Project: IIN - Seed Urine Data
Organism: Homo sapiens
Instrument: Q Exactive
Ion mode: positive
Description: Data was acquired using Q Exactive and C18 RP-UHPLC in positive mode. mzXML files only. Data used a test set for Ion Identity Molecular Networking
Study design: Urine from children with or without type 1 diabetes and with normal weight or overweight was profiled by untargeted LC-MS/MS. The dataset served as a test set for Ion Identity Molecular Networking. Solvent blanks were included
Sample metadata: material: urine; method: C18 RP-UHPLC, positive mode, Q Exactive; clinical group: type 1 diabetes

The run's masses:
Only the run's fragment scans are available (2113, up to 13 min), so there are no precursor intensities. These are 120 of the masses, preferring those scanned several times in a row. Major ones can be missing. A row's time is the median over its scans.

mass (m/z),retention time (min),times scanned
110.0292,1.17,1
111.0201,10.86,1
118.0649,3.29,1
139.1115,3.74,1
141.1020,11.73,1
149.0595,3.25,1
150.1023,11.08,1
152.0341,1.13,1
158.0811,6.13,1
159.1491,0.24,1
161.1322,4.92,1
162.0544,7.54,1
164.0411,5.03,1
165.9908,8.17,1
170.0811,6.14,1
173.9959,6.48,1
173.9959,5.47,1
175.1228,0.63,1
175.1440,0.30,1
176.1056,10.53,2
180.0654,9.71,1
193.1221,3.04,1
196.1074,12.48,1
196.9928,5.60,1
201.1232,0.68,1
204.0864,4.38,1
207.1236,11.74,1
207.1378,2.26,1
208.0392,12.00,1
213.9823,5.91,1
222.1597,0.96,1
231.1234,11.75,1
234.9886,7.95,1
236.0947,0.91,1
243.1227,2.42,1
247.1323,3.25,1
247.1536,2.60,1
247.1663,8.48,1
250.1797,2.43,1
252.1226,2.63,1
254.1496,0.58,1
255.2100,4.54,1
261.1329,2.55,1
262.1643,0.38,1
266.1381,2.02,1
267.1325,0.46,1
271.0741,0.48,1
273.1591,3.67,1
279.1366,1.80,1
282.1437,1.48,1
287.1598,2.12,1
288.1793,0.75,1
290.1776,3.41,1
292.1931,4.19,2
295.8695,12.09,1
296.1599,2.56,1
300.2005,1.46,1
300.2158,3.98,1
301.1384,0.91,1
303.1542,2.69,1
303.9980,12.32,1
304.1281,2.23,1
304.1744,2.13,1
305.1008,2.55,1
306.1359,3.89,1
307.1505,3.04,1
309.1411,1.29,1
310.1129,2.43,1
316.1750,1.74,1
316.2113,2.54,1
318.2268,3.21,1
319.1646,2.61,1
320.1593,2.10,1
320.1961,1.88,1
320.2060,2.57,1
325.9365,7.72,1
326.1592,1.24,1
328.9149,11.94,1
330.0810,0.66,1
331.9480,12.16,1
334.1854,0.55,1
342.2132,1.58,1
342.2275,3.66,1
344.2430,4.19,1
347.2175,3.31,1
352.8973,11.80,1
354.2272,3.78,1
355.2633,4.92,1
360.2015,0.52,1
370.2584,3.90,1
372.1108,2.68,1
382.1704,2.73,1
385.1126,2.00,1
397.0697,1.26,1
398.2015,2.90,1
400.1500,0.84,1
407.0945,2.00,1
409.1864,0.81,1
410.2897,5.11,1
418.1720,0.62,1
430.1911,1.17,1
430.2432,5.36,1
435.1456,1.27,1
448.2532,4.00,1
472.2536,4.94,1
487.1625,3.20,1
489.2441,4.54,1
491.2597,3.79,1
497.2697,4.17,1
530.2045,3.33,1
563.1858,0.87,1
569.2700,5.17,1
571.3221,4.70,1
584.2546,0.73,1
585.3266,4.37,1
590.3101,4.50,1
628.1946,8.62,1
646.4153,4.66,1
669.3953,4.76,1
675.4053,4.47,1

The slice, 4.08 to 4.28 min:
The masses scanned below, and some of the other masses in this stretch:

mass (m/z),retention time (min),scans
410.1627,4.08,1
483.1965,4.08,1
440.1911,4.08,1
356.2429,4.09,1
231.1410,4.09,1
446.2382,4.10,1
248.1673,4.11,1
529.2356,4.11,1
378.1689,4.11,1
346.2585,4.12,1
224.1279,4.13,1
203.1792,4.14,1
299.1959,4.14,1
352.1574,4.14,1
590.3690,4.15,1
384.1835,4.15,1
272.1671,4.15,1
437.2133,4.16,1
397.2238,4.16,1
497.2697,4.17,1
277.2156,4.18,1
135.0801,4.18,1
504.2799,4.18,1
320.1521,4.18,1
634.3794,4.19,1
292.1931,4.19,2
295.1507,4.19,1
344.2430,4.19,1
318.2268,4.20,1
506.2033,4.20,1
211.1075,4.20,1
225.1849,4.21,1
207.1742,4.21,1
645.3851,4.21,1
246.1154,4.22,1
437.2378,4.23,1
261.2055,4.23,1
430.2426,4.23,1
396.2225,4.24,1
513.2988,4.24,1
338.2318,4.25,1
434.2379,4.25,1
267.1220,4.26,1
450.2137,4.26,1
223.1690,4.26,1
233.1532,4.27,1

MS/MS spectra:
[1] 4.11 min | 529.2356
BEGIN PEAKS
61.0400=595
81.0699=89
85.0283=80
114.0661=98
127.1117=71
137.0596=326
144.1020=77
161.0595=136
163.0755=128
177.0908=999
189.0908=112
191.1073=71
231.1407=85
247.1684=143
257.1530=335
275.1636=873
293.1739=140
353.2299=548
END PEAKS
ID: Fragments with one fitting formula: 144.1020 C7H14NO2+, 127.1117 C8H15O+, 114.0661 C4H8N3O+, 85.0283 C4H5O2+, 81.0699 C6H9+. Formula candidates: C28H37N2O6S+ 0.30.

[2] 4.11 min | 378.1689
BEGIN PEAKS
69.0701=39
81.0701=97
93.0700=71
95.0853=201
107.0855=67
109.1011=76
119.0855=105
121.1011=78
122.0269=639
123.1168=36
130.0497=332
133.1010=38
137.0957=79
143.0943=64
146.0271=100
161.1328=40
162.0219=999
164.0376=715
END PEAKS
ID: Fragments with one fitting formula: 130.0497 C5H8NO3+, 121.1011 C9H13+, 119.0855 C9H11+, 109.1011 C8H13+, 107.0855 C8H11+, 95.0853 C7H11+, 93.0700 C7H9+, 81.0701 C6H9+. Formula candidates: C15H28N3O6S+ 0.47.

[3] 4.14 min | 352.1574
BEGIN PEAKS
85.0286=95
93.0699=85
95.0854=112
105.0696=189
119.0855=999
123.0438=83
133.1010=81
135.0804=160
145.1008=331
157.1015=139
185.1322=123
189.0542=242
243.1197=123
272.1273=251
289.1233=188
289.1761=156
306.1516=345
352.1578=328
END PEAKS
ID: Ion formula probably C18H26NO4S+.
Assigned peaks: 85.0286 C4H5O2+ | 93.0699 C7H9+ | 95.0854 C7H11+ | 105.0696 C8H9+ | 119.0855 C9H11+ | 123.0438 C7H7O2+ | 133.1010 C10H13+ | 135.0804 C9H11O+ | 145.1008 C11H13+ | 157.1015 C12H13+ | 185.1322 C14H17+ | 189.0542 C11H9O3+ | 243.1197 C16H19S+ | 272.1273 C16H18NO3+ | 306.1516 C17H24NO2S+ (loss of CH2O2) | 352.1578 precursor

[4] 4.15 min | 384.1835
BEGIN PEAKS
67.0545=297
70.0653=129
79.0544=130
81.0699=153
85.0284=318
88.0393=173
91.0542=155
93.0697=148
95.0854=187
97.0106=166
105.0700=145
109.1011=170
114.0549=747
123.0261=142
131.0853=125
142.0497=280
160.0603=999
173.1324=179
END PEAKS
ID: Ion formula probably C19H30NO5S+. This ion alone may not settle the call.
Assigned peaks: 67.0545 C5H7+ | 70.0653 C4H8N+ | 79.0544 C6H7+ | 81.0699 C6H9+ | 85.0284 C4H5O2+ | 88.0393 C3H6NO2+ | 91.0542 C7H7+ | 93.0697 C7H9+ | 95.0854 C7H11+ | 97.0106 C5H5S+ | 105.0700 C8H9+ | 109.1011 C8H13+ | 114.0549 C5H8NO2+ | 123.0261 C7H7S+ | 131.0853 C10H11+ | 142.0497 C6H8NO3+ | 160.0603 C6H10NO4+ | 173.1324 C13H17+

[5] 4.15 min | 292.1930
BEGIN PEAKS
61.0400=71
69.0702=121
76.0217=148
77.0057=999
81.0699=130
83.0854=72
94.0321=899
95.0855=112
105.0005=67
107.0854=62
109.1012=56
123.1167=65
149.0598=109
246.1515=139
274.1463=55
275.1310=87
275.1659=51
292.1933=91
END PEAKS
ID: Likely formula C14H29NO3S ([M+H]+, ion C14H30NO3S+). A better scan would help confirm this.
Assigned peaks: 69.0702 C5H9+ | 76.0217 C2H6NS+ | 77.0057 C2H5OS+ | 81.0699 C6H9+ | 83.0854 C6H11+ | 94.0321 C2H8NOS+ | 95.0855 C7H11+ | 105.0005 C3H5O2S+ | 107.0854 C8H11+ | 109.1012 C8H13+ | 123.1167 C9H15+ | 246.1515 C12H24NO2S+ (loss of C2H6O) | 292.1933 precursor

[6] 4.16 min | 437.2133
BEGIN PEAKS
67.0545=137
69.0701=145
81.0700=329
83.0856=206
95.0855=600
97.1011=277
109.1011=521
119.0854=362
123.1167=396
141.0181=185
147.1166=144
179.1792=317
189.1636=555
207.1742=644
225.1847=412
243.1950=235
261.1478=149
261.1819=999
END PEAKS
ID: Likely formula C21H34O8 ([M+Na]+, ion C21H34NaO8+).
Assigned peaks: 67.0545 C5H7+ | 69.0701 C5H9+ | 81.0700 C6H9+ | 83.0856 C6H11+ | 95.0855 C7H11+ | 97.1011 C7H13+ | 109.1011 C8H13+ | 119.0854 C9H11+ | 123.1167 C9H15+ | 141.0181 C6H5O4+ | 147.1166 C11H15+ | 179.1792 C13H23+ | 189.1636 C14H21+ | 207.1742 C14H23O+ | 225.1847 C14H25O2+ | 243.1950 C14H27O3+ | 261.1478 C16H21O3+ | 261.1819 C15H26NaO2+

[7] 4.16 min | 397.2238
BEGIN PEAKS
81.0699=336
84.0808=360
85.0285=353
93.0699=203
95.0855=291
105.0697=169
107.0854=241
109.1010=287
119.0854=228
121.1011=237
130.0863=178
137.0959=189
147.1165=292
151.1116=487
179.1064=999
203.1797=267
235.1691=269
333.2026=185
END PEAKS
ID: Fragments with one fitting formula: 151.1116 C10H15O+, 147.1165 C11H15+, 137.0959 C9H13O+, 130.0863 C6H12NO2+, 121.1011 C9H13+, 119.0854 C9H11+, 109.1010 C8H13+, 107.0854 C8H11+, 105.0697 C8H9+, 95.0855 C7H11+, 93.0699 C7H9+, 85.0285 C4H5O2+, 84.0808 C5H10N+, 81.0699 C6H9+. Often a marker: 84.0808 (lysine or pipecolate immonium); isomers are possible. Formula candidates: C22H29N4O3+ 0.12.

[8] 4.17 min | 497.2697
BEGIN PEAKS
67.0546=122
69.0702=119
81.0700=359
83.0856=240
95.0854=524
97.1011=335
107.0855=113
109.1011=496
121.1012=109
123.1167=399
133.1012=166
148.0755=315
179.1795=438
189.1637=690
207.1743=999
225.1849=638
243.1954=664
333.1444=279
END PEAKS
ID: Fragments with one fitting formula: 133.1012 C10H13+, 123.1167 C9H15+, 121.1012 C9H13+, 109.1011 C8H13+, 107.0855 C8H11+, 97.1011 C7H13+, 95.0854 C7H11+, 83.0856 C6H11+, 81.0700 C6H9+, 69.0702 C5H9+, 67.0546 C5H7+. Formula candidates: C21H41N2O11+ 0.36.

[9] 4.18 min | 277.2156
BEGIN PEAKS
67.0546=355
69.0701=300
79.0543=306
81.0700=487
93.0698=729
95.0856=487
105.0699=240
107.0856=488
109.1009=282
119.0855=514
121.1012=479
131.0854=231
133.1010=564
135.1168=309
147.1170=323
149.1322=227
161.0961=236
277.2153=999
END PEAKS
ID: Fragments with one fitting formula: 149.1322 C11H17+, 147.1170 C11H15+, 135.1168 C10H15+, 133.1010 C10H13+, 131.0854 C10H11+, 121.1012 C9H13+, 119.0855 C9H11+, 109.1009 C8H13+, 107.0856 C8H11+, 105.0699 C8H9+, 95.0856 C7H11+, 93.0698 C7H9+, 81.0700 C6H9+, 79.0543 C6H7+, 69.0701 C5H9+, 67.0546 C5H7+.

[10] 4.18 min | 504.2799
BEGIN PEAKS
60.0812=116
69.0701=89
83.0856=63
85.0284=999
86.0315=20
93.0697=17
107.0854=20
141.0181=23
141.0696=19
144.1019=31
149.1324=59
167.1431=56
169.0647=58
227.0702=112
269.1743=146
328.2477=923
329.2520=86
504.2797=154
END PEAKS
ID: Ion formula probably C24H42NO10+. A better scan would help confirm this.
Assigned peaks: 60.0812 C3H10N+ | 69.0701 C5H9+ | 83.0856 C6H11+ | 85.0284 C4H5O2+ | 149.1324 C11H17+ | 167.1431 C11H19O+ | 169.0647 C12H9O+ | 227.0702 C14H11O3+ | 269.1743 C15H25O4+ | 328.2477 C18H34NO4+ | 504.2797 precursor

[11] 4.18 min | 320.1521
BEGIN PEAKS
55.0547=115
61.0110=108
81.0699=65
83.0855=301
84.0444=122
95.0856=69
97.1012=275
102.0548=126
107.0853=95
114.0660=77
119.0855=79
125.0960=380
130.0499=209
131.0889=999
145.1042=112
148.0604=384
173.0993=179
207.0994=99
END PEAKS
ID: Ion formula probably C14H26NO5S+.
Assigned peaks: 55.0547 C4H7+ | 61.0110 C2H5S+ | 81.0699 C6H9+ | 83.0855 C6H11+ | 84.0444 C4H6NO+ | 95.0856 C7H11+ | 97.1012 C7H13+ | 102.0548 C4H8NO2+ | 107.0853 C8H11+ | 119.0855 C9H11+ | 125.0960 C8H13O+ | 130.0499 C5H8NO3+ | 131.0889 C7H15S+ | 145.1042 C8H17S+ | 148.0604 C5H10NO4+ | 173.0993 C9H17OS+
Candidates for C14H25NO5S [M+H]+, with the chance of each: CCCCCC(CC(=O)NC(CCC(=O)O)C(=O)O)SC (in silico) (7%) | CCCCCC1OC(O)CC1SCC(NC(C)=O)C(=O)O (3%) | something else (90%)

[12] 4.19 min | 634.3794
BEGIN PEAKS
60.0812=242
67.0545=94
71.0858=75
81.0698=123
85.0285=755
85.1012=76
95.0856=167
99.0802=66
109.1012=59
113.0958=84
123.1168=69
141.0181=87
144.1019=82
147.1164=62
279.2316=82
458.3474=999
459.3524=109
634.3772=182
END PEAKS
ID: Likely formula C31H55NO12 ([M+H]+, ion C31H56NO12+).
Assigned peaks: 60.0812 C3H10N+ | 67.0545 C5H7+ | 71.0858 C5H11+ | 81.0698 C6H9+ | 85.0285 C4H5O2+ | 85.1012 C6H13+ | 95.0856 C7H11+ | 99.0802 C6H11O+ | 109.1012 C8H13+ | 113.0958 C7H13O+ | 123.1168 C9H15+ | 141.0181 C6H5O4+ | 144.1019 C7H14NO2+ | 147.1164 C11H15+ | 279.2316 C18H31O2+ | 458.3474 C25H48NO6+ | 634.3772 precursor

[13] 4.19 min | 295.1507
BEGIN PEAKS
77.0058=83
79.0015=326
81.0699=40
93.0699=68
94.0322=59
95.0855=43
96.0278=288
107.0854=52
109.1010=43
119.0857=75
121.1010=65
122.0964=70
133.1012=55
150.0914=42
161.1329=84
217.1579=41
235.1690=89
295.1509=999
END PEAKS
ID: Composition C14H24NaO5+; not identified further. This ion alone may not settle the call.

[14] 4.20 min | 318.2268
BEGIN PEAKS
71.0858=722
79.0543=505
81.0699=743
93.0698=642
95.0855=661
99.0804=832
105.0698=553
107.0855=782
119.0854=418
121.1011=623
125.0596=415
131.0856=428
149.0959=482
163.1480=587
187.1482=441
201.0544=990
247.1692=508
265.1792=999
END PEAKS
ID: Likely formula C16H28O5 ([M+NH4]+, ion C16H32NO5+). A better scan would help confirm this.
Assigned peaks: 71.0858 C5H11+ | 79.0543 C6H7+ | 81.0699 C6H9+ | 93.0698 C7H9+ | 95.0855 C7H11+ | 99.0804 C6H11O+ | 105.0698 C8H9+ | 107.0855 C8H11+ | 119.0854 C9H11+ | 121.1011 C9H13+ | 125.0596 C7H9O2+ | 131.0856 C10H11+ | 149.0959 C10H13O+ | 163.1480 C12H19+ | 187.1482 C14H19+ | 247.1692 C16H23O2+ | 265.1792 C16H25O3+ (loss of 2 H2O + NH3)

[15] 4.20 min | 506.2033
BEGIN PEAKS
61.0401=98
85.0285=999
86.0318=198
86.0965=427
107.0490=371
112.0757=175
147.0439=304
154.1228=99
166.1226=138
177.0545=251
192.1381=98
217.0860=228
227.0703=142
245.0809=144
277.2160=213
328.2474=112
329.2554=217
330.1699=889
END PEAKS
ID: Fragments with one fitting formula: 166.1226 C10H16NO+, 154.1228 C9H16NO+, 112.0757 C6H10NO+, 107.0490 C7H7O+, 86.0965 C5H12N+, 85.0285 C4H5O2+. Often a marker: 86.0965 (leucine or isoleucine immonium); isomers are possible.

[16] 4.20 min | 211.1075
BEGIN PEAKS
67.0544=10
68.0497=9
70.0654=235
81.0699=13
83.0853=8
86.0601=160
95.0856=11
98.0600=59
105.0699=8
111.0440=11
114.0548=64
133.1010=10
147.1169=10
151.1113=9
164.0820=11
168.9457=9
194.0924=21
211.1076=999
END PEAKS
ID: Tentatively Cyclic-Pro-hyp, O=C1C2CC(O)CN2C(=O)C2CCCN12 or a related isomer (C10H14N2O3, [M+H]+).
Assigned peaks: 67.0544 C5H7+ | 70.0654 C4H8N+ | 81.0699 C6H9+ | 86.0601 C4H8NO+ | 95.0856 C7H11+ | 98.0600 C5H8NO+ | 111.0440 C6H7O2+ | 114.0548 C5H8NO2+ (loss of C5H7NO) | 211.1076 precursor

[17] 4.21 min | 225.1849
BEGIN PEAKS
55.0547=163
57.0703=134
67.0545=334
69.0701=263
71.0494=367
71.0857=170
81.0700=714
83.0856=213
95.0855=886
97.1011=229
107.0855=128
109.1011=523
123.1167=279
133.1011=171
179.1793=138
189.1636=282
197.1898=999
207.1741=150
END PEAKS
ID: Composition C14H25O2+; not identified further.
Assigned peaks: 55.0547 C4H7+ | 57.0703 C4H9+ | 67.0545 C5H7+ | 69.0701 C5H9+ | 71.0494 C4H7O+ | 71.0857 C5H11+ | 81.0700 C6H9+ | 83.0856 C6H11+ | 95.0855 C7H11+ | 97.1011 C7H13+ | 107.0855 C8H11+ | 109.1011 C8H13+ | 123.1167 C9H15+ | 179.1793 C13H23+ (loss of CH2O2) | 189.1636 C14H21+ (loss of 2 H2O) | 197.1898 C13H25O+ (loss of CO) | 207.1741 C14H23O+ (loss of H2O)

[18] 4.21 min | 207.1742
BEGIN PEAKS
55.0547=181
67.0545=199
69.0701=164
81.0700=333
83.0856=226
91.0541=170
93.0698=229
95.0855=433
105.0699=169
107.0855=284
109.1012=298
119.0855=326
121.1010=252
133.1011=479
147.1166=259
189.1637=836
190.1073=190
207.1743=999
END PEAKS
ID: Level 3: related to the [M+H]+ ion of b-Caryophyllene oxide, C=C1CCC2OC2(C)CCC2C1CC2(C)C, with -CH2 (-14.0157 Da). (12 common, 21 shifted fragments) Likely C14H22O, observed as [M+H]+. Suggests one CH2 fewer (demethylated form or lower homolog). Treat the relationship as a lead only.
Assigned peaks: 55.0547 C4H7+ | 67.0545 C5H7+ | 69.0701 C5H9+ | 81.0700 C6H9+ | 83.0856 C6H11+ | 91.0541 C7H7+ | 93.0698 C7H9+ | 95.0855 C7H11+ | 105.0699 C8H9+ | 107.0855 C8H11+ | 109.1012 C8H13+ (loss of C6H10O) | 119.0855 C9H11+ (loss of C5H12O) | 121.1010 C9H13+ (loss of C5H10O) | 133.1011 C10H13+ (loss of C4H10O) | 147.1166 C11H15+ (loss of C3H8O) | 189.1637 C14H21+ (loss of H2O) | 207.1743 precursor

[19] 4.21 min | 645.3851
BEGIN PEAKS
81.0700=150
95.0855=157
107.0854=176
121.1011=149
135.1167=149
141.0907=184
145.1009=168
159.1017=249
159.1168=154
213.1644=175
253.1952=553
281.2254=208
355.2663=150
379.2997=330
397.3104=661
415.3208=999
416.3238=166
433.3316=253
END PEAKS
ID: Ion formula probably C33H57O12+.
Assigned peaks: 81.0700 C6H9+ | 95.0855 C7H11+ | 107.0854 C8H11+ | 121.1011 C9H13+ | 135.1167 C10H15+ | 141.0907 C8H13O2+ | 145.1009 C11H13+ | 159.1017 C8H15O3+ | 159.1168 C12H15+ | 213.1644 C16H21+ | 253.1952 C19H25+ | 281.2254 C21H29+ | 415.3208 C27H43O3+ | 433.3316 C27H45O4+

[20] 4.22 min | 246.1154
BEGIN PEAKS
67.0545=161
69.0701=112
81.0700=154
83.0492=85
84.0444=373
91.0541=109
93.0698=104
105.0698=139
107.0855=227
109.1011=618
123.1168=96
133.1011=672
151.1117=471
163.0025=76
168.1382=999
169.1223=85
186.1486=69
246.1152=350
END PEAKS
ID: Formula candidates: C11H20NO3S+ 0.83. The first would be C11H19NO3S as [M+H]+. Under C11H20NO3S+: peaks explained: 186.1486 C10H20NO2+, 169.1223 C10H17O2+, 168.1382 C10H18NO+, 151.1117 C10H15O+, 133.1011 C10H13+, 123.1168 C9H15+, 109.1011 C8H13+, 107.0855 C8H11+, 105.0698 C8H9+, 93.0698 C7H9+, 91.0541 C7H7+, 84.0444 C4H6NO+, 83.0492 C5H7O+, 81.0700 C6H9+, 69.0701 C5H9+, 67.0545 C5H7+.

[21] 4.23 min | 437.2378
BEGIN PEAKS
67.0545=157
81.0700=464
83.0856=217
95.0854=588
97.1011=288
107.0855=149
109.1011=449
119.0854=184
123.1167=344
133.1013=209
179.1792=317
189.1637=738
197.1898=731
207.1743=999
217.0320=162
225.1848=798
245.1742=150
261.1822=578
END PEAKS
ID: Likely formula C20H36O10 ([M+H]+, ion C20H37O10+).
Assigned peaks: 67.0545 C5H7+ | 81.0700 C6H9+ | 83.0856 C6H11+ | 95.0854 C7H11+ | 97.1011 C7H13+ | 107.0855 C8H11+ | 109.1011 C8H13+ | 119.0854 C9H11+ | 123.1167 C9H15+ | 133.1013 C10H13+ | 179.1792 C13H23+ | 189.1637 C14H21+ | 197.1898 C13H25O+ | 207.1743 C14H23O+ | 225.1848 C14H25O2+ | 245.1742 C13H25O4+

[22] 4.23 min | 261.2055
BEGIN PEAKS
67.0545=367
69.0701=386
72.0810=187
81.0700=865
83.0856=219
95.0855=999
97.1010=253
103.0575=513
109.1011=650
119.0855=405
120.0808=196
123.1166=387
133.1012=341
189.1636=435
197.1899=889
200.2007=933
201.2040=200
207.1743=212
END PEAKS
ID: Neutral losses: 3 H2O to 207.1743, CH2O2 + H2O to 197.1899. Fragments with one fitting formula: 120.0808 C8H10N+, 97.1010 C7H13+, 83.0856 C6H11+, 72.0810 C4H10N+, 69.0701 C5H9+. Often a marker: 120.0808 (phenylalanine immonium); isomers are possible.

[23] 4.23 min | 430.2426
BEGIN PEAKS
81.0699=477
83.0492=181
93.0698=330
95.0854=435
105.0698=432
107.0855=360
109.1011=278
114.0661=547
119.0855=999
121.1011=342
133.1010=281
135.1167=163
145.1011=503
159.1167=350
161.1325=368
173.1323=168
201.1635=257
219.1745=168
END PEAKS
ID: Likely formula C21H32O8 ([M+NH4]+, ion C21H36NO8+).
Assigned peaks: 81.0699 C6H9+ | 83.0492 C5H7O+ | 93.0698 C7H9+ | 95.0854 C7H11+ | 105.0698 C8H9+ | 107.0855 C8H11+ | 109.1011 C8H13+ | 119.0855 C9H11+ | 121.1011 C9H13+ | 133.1010 C10H13+ | 135.1167 C10H15+ | 145.1011 C11H13+ | 159.1167 C12H15+ | 161.1325 C12H17+ | 173.1323 C13H17+ | 201.1635 C15H21+ | 219.1745 C15H23O+

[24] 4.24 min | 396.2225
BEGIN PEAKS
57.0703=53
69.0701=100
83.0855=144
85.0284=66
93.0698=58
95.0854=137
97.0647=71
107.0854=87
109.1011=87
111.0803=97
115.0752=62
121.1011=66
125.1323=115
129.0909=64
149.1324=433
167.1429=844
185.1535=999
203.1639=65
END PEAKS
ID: Likely formula C17H30O9 ([M+NH4]+, ion C17H34NO9+).
Assigned peaks: 57.0703 C4H9+ | 69.0701 C5H9+ | 83.0855 C6H11+ | 85.0284 C4H5O2+ | 93.0698 C7H9+ | 95.0854 C7H11+ | 97.0647 C6H9O+ | 107.0854 C8H11+ | 109.1011 C8H13+ | 111.0803 C7H11O+ | 115.0752 C6H11O2+ | 121.1011 C9H13+ | 125.1323 C9H17+ | 129.0909 C7H13O2+ | 149.1324 C11H17+ | 167.1429 C11H19O+ | 185.1535 C11H21O2+ | 203.1639 C11H23O3+

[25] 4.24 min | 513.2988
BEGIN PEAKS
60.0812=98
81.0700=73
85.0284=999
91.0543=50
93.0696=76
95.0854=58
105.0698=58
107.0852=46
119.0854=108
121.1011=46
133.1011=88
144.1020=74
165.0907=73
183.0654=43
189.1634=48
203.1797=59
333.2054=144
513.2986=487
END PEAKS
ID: Formula candidates: C26H45N2O6S+ 0.61. Under C26H45N2O6S+: fragment formulas: 333.2054 C20H29O4+, 203.1797 C15H23+, 189.1634 C14H21+, 183.0654 C9H11O4+, 165.0907 C10H13O2+, 144.1020 C7H14NO2+, 133.1011 C10H13+, 121.1011 C9H13+, 119.0854 C9H11+, 107.0852 C8H11+, 105.0698 C8H9+, 95.0854 C7H11+, 93.0696 C7H9+, 91.0543 C7H7+, 85.0284 C4H5O2+, 81.0700 C6H9+, 60.0812 C3H10N+.

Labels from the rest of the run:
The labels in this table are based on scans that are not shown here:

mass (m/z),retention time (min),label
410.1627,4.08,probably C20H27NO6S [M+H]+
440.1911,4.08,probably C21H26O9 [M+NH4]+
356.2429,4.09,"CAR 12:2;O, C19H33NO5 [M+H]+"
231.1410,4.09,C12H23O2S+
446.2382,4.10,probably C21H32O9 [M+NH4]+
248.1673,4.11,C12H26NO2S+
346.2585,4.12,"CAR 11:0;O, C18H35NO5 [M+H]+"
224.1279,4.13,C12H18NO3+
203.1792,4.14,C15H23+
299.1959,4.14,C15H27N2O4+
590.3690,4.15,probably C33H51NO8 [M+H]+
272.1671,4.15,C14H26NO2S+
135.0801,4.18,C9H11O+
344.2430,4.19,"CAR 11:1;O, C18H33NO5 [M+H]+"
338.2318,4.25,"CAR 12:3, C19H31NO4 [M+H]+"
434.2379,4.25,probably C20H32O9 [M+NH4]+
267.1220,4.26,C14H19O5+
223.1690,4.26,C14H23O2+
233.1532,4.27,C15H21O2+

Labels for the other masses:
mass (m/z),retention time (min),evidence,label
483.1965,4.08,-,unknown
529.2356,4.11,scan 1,unknown
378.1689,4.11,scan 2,unknown
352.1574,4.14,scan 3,tentatively C18H26NO4S+
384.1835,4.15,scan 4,tentatively C19H30NO5S+
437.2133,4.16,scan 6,probably C21H34O8 [M+Na]+
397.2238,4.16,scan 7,unknown
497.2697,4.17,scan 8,unknown
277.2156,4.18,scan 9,unknown
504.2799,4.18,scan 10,tentatively C24H42NO10+
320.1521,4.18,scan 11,tentatively C14H26NO5S+
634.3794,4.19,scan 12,probably C31H55NO12 [M+H]+
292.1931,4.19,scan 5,probably C14H29NO3S [M+H]+
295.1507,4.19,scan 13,probably C14H24NaO5+
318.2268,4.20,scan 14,probably C16H28O5 [M+NH4]+
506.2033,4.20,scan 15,unknown
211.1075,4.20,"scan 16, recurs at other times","tentatively Cyclic-Pro-hyp or an isomer, C10H14N2O3 [M+H]+ (perhaps background, or a peak's tail)"
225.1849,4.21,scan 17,C14H25O2+
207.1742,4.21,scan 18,probably C14H22O [M+H]+
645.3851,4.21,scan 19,tentatively C33H57O12+
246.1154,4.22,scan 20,unknown
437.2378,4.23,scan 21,probably C20H36O10 [M+H]+
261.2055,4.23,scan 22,unknown
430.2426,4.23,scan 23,probably C21H32O8 [M+NH4]+
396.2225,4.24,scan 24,probably C17H30O9 [M+NH4]+
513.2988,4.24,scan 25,unknown
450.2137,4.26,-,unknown